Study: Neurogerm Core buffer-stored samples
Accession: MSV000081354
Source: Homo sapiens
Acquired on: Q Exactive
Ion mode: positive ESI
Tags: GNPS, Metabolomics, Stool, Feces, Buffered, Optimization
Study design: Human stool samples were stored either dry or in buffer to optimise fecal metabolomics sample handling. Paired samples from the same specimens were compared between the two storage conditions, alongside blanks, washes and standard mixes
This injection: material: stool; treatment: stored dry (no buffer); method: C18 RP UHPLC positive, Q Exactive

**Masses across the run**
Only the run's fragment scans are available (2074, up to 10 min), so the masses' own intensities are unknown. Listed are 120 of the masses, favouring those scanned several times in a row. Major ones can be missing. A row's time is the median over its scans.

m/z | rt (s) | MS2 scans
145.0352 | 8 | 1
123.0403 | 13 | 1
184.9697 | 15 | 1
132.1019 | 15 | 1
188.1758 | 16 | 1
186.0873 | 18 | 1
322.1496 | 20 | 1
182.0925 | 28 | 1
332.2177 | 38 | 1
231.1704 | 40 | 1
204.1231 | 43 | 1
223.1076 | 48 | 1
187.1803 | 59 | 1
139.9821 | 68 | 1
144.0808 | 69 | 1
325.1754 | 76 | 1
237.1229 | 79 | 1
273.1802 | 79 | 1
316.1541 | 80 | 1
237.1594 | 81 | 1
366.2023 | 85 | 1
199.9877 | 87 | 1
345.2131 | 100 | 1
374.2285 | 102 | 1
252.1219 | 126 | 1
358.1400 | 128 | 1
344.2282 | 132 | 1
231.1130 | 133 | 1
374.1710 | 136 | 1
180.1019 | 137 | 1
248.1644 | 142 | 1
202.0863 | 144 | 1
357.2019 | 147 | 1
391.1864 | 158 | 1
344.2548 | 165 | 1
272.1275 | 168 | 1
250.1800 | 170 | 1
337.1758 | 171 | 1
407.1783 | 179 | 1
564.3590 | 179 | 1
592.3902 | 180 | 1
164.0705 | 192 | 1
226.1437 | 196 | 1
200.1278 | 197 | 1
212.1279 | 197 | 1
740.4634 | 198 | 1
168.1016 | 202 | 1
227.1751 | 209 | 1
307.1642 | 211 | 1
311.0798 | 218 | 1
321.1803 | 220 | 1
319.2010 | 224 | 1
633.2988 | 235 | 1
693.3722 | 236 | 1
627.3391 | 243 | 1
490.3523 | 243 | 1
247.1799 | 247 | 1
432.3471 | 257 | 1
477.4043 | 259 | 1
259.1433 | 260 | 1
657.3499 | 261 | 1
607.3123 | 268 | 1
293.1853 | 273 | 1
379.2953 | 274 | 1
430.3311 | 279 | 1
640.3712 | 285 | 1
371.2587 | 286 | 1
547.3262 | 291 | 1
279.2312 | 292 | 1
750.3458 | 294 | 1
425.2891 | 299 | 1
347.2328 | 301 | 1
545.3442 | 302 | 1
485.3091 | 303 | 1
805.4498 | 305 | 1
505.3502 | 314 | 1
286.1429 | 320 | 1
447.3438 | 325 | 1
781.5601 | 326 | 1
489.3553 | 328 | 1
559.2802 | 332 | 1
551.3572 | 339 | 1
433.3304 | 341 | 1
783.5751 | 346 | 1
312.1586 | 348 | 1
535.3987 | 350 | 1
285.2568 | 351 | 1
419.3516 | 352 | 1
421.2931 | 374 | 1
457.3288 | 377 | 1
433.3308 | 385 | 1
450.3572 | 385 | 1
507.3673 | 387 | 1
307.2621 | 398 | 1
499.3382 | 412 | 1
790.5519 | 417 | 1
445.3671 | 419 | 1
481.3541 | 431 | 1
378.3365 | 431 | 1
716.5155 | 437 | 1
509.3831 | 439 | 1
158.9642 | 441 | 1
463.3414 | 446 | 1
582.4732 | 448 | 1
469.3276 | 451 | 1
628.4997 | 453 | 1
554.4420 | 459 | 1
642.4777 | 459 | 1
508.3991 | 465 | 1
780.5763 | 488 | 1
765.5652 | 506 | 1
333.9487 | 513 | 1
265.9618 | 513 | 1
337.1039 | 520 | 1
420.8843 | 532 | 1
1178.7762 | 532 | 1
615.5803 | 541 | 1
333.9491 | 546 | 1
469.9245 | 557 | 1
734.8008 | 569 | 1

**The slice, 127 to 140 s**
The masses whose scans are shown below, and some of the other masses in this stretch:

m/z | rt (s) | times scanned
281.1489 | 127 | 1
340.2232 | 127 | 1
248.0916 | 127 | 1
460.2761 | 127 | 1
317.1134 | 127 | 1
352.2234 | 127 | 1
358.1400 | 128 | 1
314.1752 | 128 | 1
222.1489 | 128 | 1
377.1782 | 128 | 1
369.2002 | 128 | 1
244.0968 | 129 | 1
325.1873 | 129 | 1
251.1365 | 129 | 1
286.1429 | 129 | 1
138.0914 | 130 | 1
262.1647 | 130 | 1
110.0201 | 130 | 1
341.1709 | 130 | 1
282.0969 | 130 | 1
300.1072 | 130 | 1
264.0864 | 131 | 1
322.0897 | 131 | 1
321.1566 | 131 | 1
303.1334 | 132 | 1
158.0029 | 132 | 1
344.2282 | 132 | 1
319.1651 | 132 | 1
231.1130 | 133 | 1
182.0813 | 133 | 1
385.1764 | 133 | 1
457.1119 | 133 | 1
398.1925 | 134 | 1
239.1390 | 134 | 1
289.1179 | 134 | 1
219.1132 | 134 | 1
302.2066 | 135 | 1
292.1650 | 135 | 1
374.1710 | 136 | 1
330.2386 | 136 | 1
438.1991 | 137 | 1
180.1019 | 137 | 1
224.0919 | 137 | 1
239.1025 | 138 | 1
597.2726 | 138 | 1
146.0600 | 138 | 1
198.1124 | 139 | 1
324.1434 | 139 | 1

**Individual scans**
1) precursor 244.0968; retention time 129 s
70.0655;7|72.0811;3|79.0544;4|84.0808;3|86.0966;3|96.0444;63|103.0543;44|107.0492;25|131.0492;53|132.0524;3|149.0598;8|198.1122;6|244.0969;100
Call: Composition C14H14NO3+; not identified further.
Peaks: 244.0969 C14H14NO3+ (precursor); 149.0598 C9H9O2+ (loss of C5H5NO); 131.0492 C9H7O+; 107.0492 C7H7O+; 103.0543 C8H7+; 96.0444 C5H6NO+; 79.0544 C6H7+; 70.0655 C4H8N+

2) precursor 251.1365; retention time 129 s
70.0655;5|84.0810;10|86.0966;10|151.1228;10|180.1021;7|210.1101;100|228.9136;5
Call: Tentative composition C11H20N2NaO3+. The call may need more than this one scan.
Peaks: 210.1101 C9H17NNaO3+ (loss of C2H3N); 180.1021 C10H14NO2+; 151.1228 C9H15N2+; 86.0966 C5H12N+; 84.0810 C5H10N+; 70.0655 C4H8N+

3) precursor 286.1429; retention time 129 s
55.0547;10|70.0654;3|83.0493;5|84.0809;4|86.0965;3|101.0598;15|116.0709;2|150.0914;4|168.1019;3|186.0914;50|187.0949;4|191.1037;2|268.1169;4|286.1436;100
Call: Composition C17H20NO3+; not identified further.
Peaks: 286.1436 C17H20NO3+ (precursor); 186.0914 C12H12NO+; 168.1019 C9H14NO2+; 150.0914 C9H12NO+; 116.0709 C5H10NO2+; 101.0598 C5H9O2+; 86.0965 C5H12N+; 84.0809 C5H10N+; 83.0493 C5H7O+; 70.0654 C4H8N+; 55.0547 C4H7+

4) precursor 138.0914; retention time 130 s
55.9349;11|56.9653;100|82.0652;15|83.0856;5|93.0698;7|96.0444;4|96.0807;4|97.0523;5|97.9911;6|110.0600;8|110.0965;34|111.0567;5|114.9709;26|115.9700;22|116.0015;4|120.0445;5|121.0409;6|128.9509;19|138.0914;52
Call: Tentative composition C8H12NO+. Much of the strong signal is not assigned to this ion.

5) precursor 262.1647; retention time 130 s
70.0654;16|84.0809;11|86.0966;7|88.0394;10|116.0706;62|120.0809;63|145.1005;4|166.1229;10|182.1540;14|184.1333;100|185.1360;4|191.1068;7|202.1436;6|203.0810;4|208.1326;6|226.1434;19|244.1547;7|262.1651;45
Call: C12H24NO5+; most likely C12H23NO5 as [M+H]+. No structure assigned.
Peaks: 262.1651 C12H24NO5+ (precursor); 244.1547 C12H22NO4+ (loss of H2O); 226.1434 C12H20NO3+ (loss of 2 H2O); 208.1326 C12H18NO2+ (loss of 3 H2O); 202.1436 C10H20NO3+ (loss of C2H4O2); 191.1068 C12H15O2+; 184.1333 C10H18NO2+ (loss of C2H6O3); 182.1540 C11H20NO+ (loss of CH4O4); 166.1229 C10H16NO+; 145.1005 C11H13+; 120.0809 C8H10N+; 116.0706 C5H10NO2+; 88.0394 C3H6NO2+; 86.0966 C5H12N+; 84.0809 C5H10N+; 70.0654 C4H8N+

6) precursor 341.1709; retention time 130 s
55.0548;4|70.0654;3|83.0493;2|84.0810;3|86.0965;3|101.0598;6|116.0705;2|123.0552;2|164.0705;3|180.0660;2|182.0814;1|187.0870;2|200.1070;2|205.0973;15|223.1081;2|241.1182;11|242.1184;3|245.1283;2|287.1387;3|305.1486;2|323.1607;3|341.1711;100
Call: C16H25N2O6+; most likely C16H24N2O6 as [M+H]+. No structure assigned.
Peaks: 341.1711 C16H25N2O6+ (precursor); 323.1607 C16H23N2O5+ (loss of H2O); 305.1486 C16H21N2O4+ (loss of 2 H2O); 287.1387 C16H19N2O3+ (loss of 3 H2O); 245.1283 C14H17N2O2+; 242.1184 C15H16NO2+; 241.1182 C11H17N2O4+; 223.1081 C11H15N2O3+; 205.0973 C11H13N2O2+; 200.1070 C13H14NO+; 187.0870 C11H11N2O+; 182.0814 C9H12NO3+; 180.0660 C9H10NO3+; 164.0705 C9H10NO2+; 123.0552 C6H7N2O+; 116.0705 C5H10NO2+; 101.0598 C5H9O2+; 86.0965 C5H12N+; 84.0810 C5H10N+; 83.0493 C5H7O+; 70.0654 C4H8N+; 55.0548 C4H7+

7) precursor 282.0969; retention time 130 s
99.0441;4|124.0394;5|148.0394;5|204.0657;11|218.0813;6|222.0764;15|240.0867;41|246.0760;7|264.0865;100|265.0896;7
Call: C13H16NO6+; most likely C13H15NO6 as [M+H]+. No structure assigned.
Peaks: 264.0865 C13H14NO5+ (loss of H2O); 246.0760 C13H12NO4+ (loss of 2 H2O); 240.0867 C11H14NO5+ (loss of C2H2O); 222.0764 C11H12NO4+ (loss of C2H4O2); 218.0813 C12H12NO3+ (loss of CH2O2 + H2O); 204.0657 C11H10NO3+ (loss of C2H6O3); 148.0394 C8H6NO2+; 124.0394 C6H6NO2+; 99.0441 C5H7O2+

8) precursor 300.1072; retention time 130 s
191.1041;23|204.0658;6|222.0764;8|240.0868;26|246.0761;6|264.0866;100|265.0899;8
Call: C13H18NO7+; most likely C13H17NO7 as [M+H]+. No structure assigned.
Peaks: 264.0866 C13H14NO5+ (loss of 2 H2O); 246.0761 C13H12NO4+ (loss of 3 H2O); 240.0868 C11H14NO5+ (loss of C2H4O2); 222.0764 C11H12NO4+ (loss of C2H6O3); 204.0658 C11H10NO3+

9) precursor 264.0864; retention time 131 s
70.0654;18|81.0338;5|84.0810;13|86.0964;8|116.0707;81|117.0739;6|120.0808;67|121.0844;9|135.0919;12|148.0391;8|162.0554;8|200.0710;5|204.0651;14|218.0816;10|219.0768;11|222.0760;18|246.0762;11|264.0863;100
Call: Composition C13H14NO5+; not identified further.
Peaks: 264.0863 C13H14NO5+ (precursor); 246.0762 C13H12NO4+ (loss of H2O); 222.0760 C11H12NO4+ (loss of C2H2O); 218.0816 C12H12NO3+ (loss of CH2O2); 204.0651 C11H10NO3+ (loss of C2H4O2); 200.0710 C12H10NO2+ (loss of CH2O2 + H2O); 162.0554 C9H8NO2+; 148.0391 C8H6NO2+; 120.0808 C8H10N+; 116.0707 C5H10NO2+; 84.0810 C5H10N+; 81.0338 C5H5O+; 70.0654 C4H8N+

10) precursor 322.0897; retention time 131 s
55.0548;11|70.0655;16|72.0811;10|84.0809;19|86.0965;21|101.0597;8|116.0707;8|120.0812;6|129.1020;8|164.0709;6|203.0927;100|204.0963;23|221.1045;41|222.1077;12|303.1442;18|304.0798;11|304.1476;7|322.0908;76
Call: Appears at about the same time as scan 8, and together they fit one molecule, C13H17NO7, as [M+H]+ there and [M+Na]+ here. The ion is then C13H17NNaO7+.
Peaks: 322.0908 C13H17NNaO7+ (precursor); 304.0798 C13H15NNaO6+ (loss of H2O); 221.1045 C12H15NO3+•; 203.0927 C10H14NNaO2+•; 164.0709 C9H10NO2+; 120.0812 C8H10N+; 116.0707 C5H10NO2+; 101.0597 C5H9O2+; 86.0965 C5H12N+; 84.0809 C5H10N+; 72.0811 C4H10N+; 70.0655 C4H8N+; 55.0548 C4H7+

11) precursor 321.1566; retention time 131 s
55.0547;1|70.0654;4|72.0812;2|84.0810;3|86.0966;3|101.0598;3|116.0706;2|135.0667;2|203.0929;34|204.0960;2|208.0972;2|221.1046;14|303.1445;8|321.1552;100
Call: Fragments with one fitting formula: 101.0598 C5H9O2+, 86.0966 C5H12N+, 84.0810 C5H10N+, 72.0812 C4H10N+, 70.0654 C4H8N+. Ranked ion formulas (unconfirmed): C15H21N4O4+ 0.39.

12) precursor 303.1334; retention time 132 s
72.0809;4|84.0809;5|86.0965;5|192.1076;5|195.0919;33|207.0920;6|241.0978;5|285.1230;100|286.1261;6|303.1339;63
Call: Tentatively Aspergillspin B, OCC(O)C(O)CC(O)c1nccc2c1[nH]c1ccccc12 (C16H18N2O4, [M+H]+).
Peaks: 303.1339 C16H19N2O4+ (precursor); 285.1230 C16H17N2O3+ (loss of H2O); 241.0978 C14H13N2O2+ (loss of C2H6O2); 207.0920 C14H11N2+; 195.0919 C13H11N2+; 86.0965 C5H12N+; 84.0809 C5H10N+; 72.0809 C4H10N+
Possible structures for C16H18N2O4 [M+H]+ (probability): 0.65 Aspergillspin B, OCC(O)C(O)CC(O)c1nccc2c1[nH]c1ccccc12; 0.35 not listed

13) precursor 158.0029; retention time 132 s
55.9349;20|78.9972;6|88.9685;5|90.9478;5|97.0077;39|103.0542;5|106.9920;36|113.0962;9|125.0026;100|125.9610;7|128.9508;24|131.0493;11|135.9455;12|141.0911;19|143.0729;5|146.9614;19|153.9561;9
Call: Unassigned.

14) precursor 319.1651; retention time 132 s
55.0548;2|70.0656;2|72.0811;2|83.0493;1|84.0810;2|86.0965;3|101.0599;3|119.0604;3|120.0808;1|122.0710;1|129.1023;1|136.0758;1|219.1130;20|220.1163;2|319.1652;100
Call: Tentative composition C17H23N2O4+.
Peaks: 319.1652 C17H23N2O4+ (precursor); 219.1130 C12H15N2O2+; 136.0758 C8H10NO+; 129.1023 C6H13N2O+; 120.0808 C8H10N+; 119.0604 C7H7N2+; 101.0599 C5H9O2+; 86.0965 C5H12N+; 84.0810 C5H10N+; 83.0493 C5H7O+; 72.0811 C4H10N+; 70.0656 C4H8N+; 55.0548 C4H7+
Possible structures for C17H23N2O4 [M]+ (probability): 0.15 O=C(O)CCCCn1c[n+](CCCCC(=O)O)c2ccccc21 (in silico); 0.85 not listed

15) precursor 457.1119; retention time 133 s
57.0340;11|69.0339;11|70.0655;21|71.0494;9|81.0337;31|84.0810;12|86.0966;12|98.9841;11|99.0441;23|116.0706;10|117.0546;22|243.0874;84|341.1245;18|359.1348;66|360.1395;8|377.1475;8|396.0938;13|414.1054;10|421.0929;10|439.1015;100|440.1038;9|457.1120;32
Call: Putatively flavin mononucleotide (C17H21N4O9P, [M+H]+): Cc1cc2nc3c(=O)[nH]c(=O)nc-3n(CC(O)C(O)C(O)COP(=O)(O)O)c2cc1C A positional isomer or stereoisomer could give the same spectrum.
Peaks: 457.1120 C17H22N4O9P+ (precursor); 439.1015 C17H20N4O8P+ (loss of H2O); 421.0929 C17H18N4O7P+ (loss of 2 H2O); 414.1054 C16H21N3O8P+ (loss of HNCO); 396.0938 C16H19N3O7P+ (loss of CH3NO2); 377.1475 C17H21N4O6+ (loss of HPO3); 359.1348 C17H19N4O5+ (loss of H3PO4); 117.0546 C5H9O3+; 116.0706 C5H10NO2+; 99.0441 C5H7O2+; 98.9841 H4O4P+; 84.0810 C5H10N+; 81.0337 C5H5O+; 71.0494 C4H7O+; 70.0655 C4H8N+; 69.0339 C4H5O+; 57.0340 C3H5O+

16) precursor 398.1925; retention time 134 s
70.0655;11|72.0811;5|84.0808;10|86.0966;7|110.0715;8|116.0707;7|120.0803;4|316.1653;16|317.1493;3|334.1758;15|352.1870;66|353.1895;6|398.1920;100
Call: Tentative composition C18H28N3O7+.
Peaks: 398.1920 C18H28N3O7+ (precursor); 352.1870 C17H26N3O5+ (loss of CH2O2); 334.1758 C17H24N3O4+ (loss of CH2O2 + H2O); 317.1493 C17H21N2O4+; 316.1653 C17H22N3O3+; 120.0803 C8H10N+; 116.0707 C5H10NO2+; 110.0715 C5H8N3+; 86.0966 C5H12N+; 84.0808 C5H10N+; 72.0811 C4H10N+; 70.0655 C4H8N+

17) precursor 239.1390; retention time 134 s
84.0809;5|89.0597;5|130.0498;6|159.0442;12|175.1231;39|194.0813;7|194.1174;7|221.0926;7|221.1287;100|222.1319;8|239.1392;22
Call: Composition C12H19N2O3+; not identified further.
Peaks: 239.1392 C12H19N2O3+ (precursor); 221.1287 C12H17N2O2+ (loss of H2O); 194.1174 C11H16NO2+ (loss of CH3NO); 194.0813 C10H12NO3+ (loss of C2H7N); 175.1231 C11H15N2+ (loss of CH2O2 + H2O); 130.0498 C5H8NO3+; 84.0809 C5H10N+

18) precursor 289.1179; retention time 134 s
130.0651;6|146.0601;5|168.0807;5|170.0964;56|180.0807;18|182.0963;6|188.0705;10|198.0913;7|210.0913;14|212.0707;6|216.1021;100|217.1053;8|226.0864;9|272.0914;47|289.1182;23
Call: Tentatively O=C(O)CCC1NC(C(=O)O)Cc2c1[nH]c1ccccc21 (C15H16N2O4, [M+H]+).
Peaks: 289.1182 C15H17N2O4+ (precursor); 272.0914 C15H14NO4+ (loss of NH3); 226.0864 C14H12NO2+ (loss of CH5NO2); 216.1021 C13H14NO2+ (loss of C2H3NO2); 212.0707 C13H10NO2+ (loss of C2H7NO2); 210.0913 C14H12NO+ (loss of CH5NO3); 198.0913 C13H12NO+ (loss of C2H5NO3); 188.0705 C11H10NO2+; 182.0963 C13H12N+; 180.0807 C13H10N+; 170.0964 C12H12N+; 168.0807 C12H10N+; 146.0601 C9H8NO+; 130.0651 C9H8N+
Possible structures for C15H16N2O4 [M+H]+ (probability): 0.59 O=C(O)CCC1NC(C(=O)O)Cc2c1[nH]c1ccccc21; 0.04 O=C(O)CCC1(C(=O)O)NCCc2c1[nH]c1ccccc21; 0.37 not listed

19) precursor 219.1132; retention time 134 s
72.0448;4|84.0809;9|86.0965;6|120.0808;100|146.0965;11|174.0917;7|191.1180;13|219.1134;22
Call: Level 3: related to the [M+H-H2O]+ ion of Prolylyphenylalanine, O=C(O)C(Cc1ccccc1)N=C(O)C1CCCN1, with -C2H2 (-26.0157 Da). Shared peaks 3, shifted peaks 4. Ion formula C12H15N2O2+. The formula is firmer than the structure.
Peaks: 219.1134 C12H15N2O2+ (precursor); 191.1180 C11H15N2O+ (loss of CO); 146.0965 C10H12N+ (loss of C2H3NO2); 120.0808 C8H10N+ (loss of C4H5NO2); 72.0448 C3H6NO+

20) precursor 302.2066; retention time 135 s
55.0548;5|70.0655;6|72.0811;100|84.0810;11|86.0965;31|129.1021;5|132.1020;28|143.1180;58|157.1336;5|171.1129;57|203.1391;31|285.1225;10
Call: C14H28N3O4+; most likely C14H27N3O4 as [M+H]+. No structure assigned.
Peaks: 203.1391 C9H19N2O3+ (loss of C5H9NO); 171.1129 C8H15N2O2+; 157.1336 C8H17N2O+; 143.1180 C7H15N2O+; 132.1020 C6H14NO2+; 129.1021 C6H13N2O+; 86.0965 C5H12N+; 84.0810 C5H10N+; 72.0811 C4H10N+; 70.0655 C4H8N+; 55.0548 C4H7+
Possible structures for C14H27N3O4 [M+H]+ (probability): 0.17 Ala-Val-Ile, CCC(C)C(NC(=O)C(NC(=O)C(C)N)C(C)C)C(=O)O; 0.12 Ala-Val-Leu, CC(C)CC(NC(=O)C(NC(=O)C(C)N)C(C)C)C(=O)O; 0.71 not listed

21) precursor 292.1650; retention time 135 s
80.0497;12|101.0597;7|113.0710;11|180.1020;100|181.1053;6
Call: Tentative composition C15H22N3O3+.
Peaks: 180.1020 C10H14NO2+; 113.0710 C5H9N2O+; 101.0597 C5H9O2+; 80.0497 C5H6N+

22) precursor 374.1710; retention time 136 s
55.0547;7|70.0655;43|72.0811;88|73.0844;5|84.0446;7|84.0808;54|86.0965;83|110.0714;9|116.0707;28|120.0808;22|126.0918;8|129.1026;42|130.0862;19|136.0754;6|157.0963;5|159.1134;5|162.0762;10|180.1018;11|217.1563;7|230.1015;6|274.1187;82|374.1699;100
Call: Ranked ion formulas (unconfirmed): C19H24N3O5+ 0.69. The first would be C19H23N3O5 as [M+H]+. Assuming C19H24N3O5+: assigned product ions: 274.1187 C14H16N3O3+, 230.1015 C10H16NO5+, 180.1018 C10H14NO2+, 162.0762 C6H12NO4+, 159.1134 C7H15N2O2+, 157.0963 C7H13N2O2+, 136.0754 C8H10NO+, 130.0862 C6H12NO2+, 129.1026 C6H13N2O+, 126.0918 C7H12NO+, 120.0808 C8H10N+, 116.0707 C5H10NO2+, 110.0714 C5H8N3+, 86.0965 C5H12N+, 84.0808 C5H10N+, 84.0446 C4H6NO+, 72.0811 C4H10N+, 70.0655 C4H8N+, 55.0547 C4H7+.

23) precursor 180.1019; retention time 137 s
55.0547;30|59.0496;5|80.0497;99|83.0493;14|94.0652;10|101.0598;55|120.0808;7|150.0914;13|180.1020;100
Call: Composition C10H14NO2+; not identified further. Possibly formed in the source.
Peaks: 180.1020 C10H14NO2+ (precursor); 150.0914 C9H12NO+ (loss of CH2O); 120.0808 C8H10N+ (loss of C2H4O2); 101.0598 C5H9O2+ (loss of C5H5N); 94.0652 C6H8N+ (loss of C4H6O2); 83.0493 C5H7O+ (loss of C5H7NO); 80.0497 C5H6N+; 59.0496 C3H7O+; 55.0547 C4H7+

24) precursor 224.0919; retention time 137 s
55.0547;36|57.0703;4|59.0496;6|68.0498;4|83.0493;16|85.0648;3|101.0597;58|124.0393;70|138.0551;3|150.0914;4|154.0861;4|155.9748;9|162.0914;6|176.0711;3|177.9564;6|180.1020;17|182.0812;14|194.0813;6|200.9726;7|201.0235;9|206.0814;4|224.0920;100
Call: Composition C11H14NO4+; not identified further.
Peaks: 224.0920 C11H14NO4+ (precursor); 206.0814 C11H12NO3+ (loss of H2O); 194.0813 C10H12NO3+ (loss of CH2O); 182.0812 C9H12NO3+ (loss of C2H2O); 180.1020 C10H14NO2+ (loss of CO2); 176.0711 C10H10NO2+ (loss of CH4O2); 162.0914 C10H12NO+ (loss of CH2O3); 154.0861 C8H12NO2+ (loss of C3H2O2); 150.0914 C9H12NO+ (loss of C2H2O3); 138.0551 C7H8NO2+ (loss of C4H6O2); 124.0393 C6H6NO2+; 101.0597 C5H9O2+; 85.0648 C5H9O+; 83.0493 C5H7O+; 68.0498 C4H6N+; 59.0496 C3H7O+; 57.0703 C4H9+; 55.0547 C4H7+

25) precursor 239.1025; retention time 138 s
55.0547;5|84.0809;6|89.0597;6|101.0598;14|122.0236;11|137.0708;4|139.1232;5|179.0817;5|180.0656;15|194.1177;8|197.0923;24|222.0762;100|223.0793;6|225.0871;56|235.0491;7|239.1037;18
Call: C11H15N2O4+; most likely C11H14N2O4 as [M+H]+. No structure assigned.
Peaks: 239.1037 C11H15N2O4+ (precursor); 225.0871 C10H13N2O4+ (loss of CH2); 222.0762 C11H12NO4+ (loss of NH3); 197.0923 C9H13N2O3+ (loss of C2H2O); 180.0656 C9H10NO3+ (loss of C2H5NO); 179.0817 C9H11N2O2+ (loss of C2H4O2); 139.1232 C8H15N2+ (loss of C3O4); 137.0708 C7H9N2O+; 122.0236 C6H4NO2+; 101.0598 C5H9O2+; 89.0597 C4H9O2+; 84.0809 C5H10N+; 55.0547 C4H7+

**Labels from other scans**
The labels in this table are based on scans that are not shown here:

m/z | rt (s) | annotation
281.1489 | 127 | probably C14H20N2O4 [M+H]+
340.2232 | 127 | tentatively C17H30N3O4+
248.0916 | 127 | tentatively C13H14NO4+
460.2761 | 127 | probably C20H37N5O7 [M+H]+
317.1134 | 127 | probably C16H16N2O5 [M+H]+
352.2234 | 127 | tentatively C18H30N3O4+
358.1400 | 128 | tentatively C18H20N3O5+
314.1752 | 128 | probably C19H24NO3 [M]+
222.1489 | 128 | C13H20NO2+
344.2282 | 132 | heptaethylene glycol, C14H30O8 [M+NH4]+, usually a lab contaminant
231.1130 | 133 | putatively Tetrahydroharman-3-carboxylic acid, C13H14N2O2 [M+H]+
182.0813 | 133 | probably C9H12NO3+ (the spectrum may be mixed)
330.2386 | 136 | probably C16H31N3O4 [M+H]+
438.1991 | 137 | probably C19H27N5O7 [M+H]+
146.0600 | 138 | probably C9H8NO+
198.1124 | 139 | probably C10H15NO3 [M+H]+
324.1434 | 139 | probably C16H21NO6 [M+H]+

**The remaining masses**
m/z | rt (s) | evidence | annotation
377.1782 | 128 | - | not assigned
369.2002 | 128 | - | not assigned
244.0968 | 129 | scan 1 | C14H14NO3+
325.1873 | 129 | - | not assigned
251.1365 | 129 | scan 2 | tentatively C11H20N2NaO3+
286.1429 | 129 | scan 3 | C17H20NO3+
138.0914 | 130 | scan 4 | tentatively C8H12NO+ (the spectrum may be mixed)
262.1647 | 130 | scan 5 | probably C12H23NO5 [M+H]+
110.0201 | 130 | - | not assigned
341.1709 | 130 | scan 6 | probably C16H24N2O6 [M+H]+
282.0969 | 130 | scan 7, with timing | probably [M+H-H2O]+ of the molecule that gives 300.1072 (C13H17NO7)
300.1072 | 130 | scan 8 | probably C13H17NO7 [M+H]+
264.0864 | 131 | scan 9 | C13H14NO5+
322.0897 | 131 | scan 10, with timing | probably [M+Na]+ of the molecule that gives 300.1072 (C13H17NO7)
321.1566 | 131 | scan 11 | not assigned
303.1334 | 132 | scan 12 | tentatively Aspergillspin B, C16H18N2O4 [M+H]+
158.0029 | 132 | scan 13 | not assigned
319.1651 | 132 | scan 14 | tentatively C17H23N2O4+
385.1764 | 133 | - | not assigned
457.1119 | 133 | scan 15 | putatively flavin mononucleotide, C17H21N4O9P [M+H]+
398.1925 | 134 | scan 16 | tentatively C18H28N3O7+
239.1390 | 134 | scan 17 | C12H19N2O3+
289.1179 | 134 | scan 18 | tentatively O=C(O)CCC1NC(C(=O)O)Cc2c1[nH]c1ccccc21, C15H16N2O4 [M+H]+
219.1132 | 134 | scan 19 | C12H15N2O2+
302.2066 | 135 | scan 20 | probably C14H27N3O4 [M+H]+
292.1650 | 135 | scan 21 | tentatively C15H22N3O3+
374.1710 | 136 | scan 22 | not assigned
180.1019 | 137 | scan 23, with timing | probably [M+H-H2O]+ of the molecule that gives 198.1124 (C10H15NO3)
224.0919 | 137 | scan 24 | C11H14NO4+
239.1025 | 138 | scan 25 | probably C11H14N2O4 [M+H]+
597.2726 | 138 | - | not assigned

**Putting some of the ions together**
- At 130 s, 3 masses probably come from one molecule, C13H17NO7: 300.1072 [M+H]+, 322.0897 [M+Na]+ and 282.0969 [M+H-H2O]+.
- At 139 s, 2 masses probably come from one molecule, C10H15NO3: 198.1124 [M+H]+ and 180.1019 [M+H-H2O]+.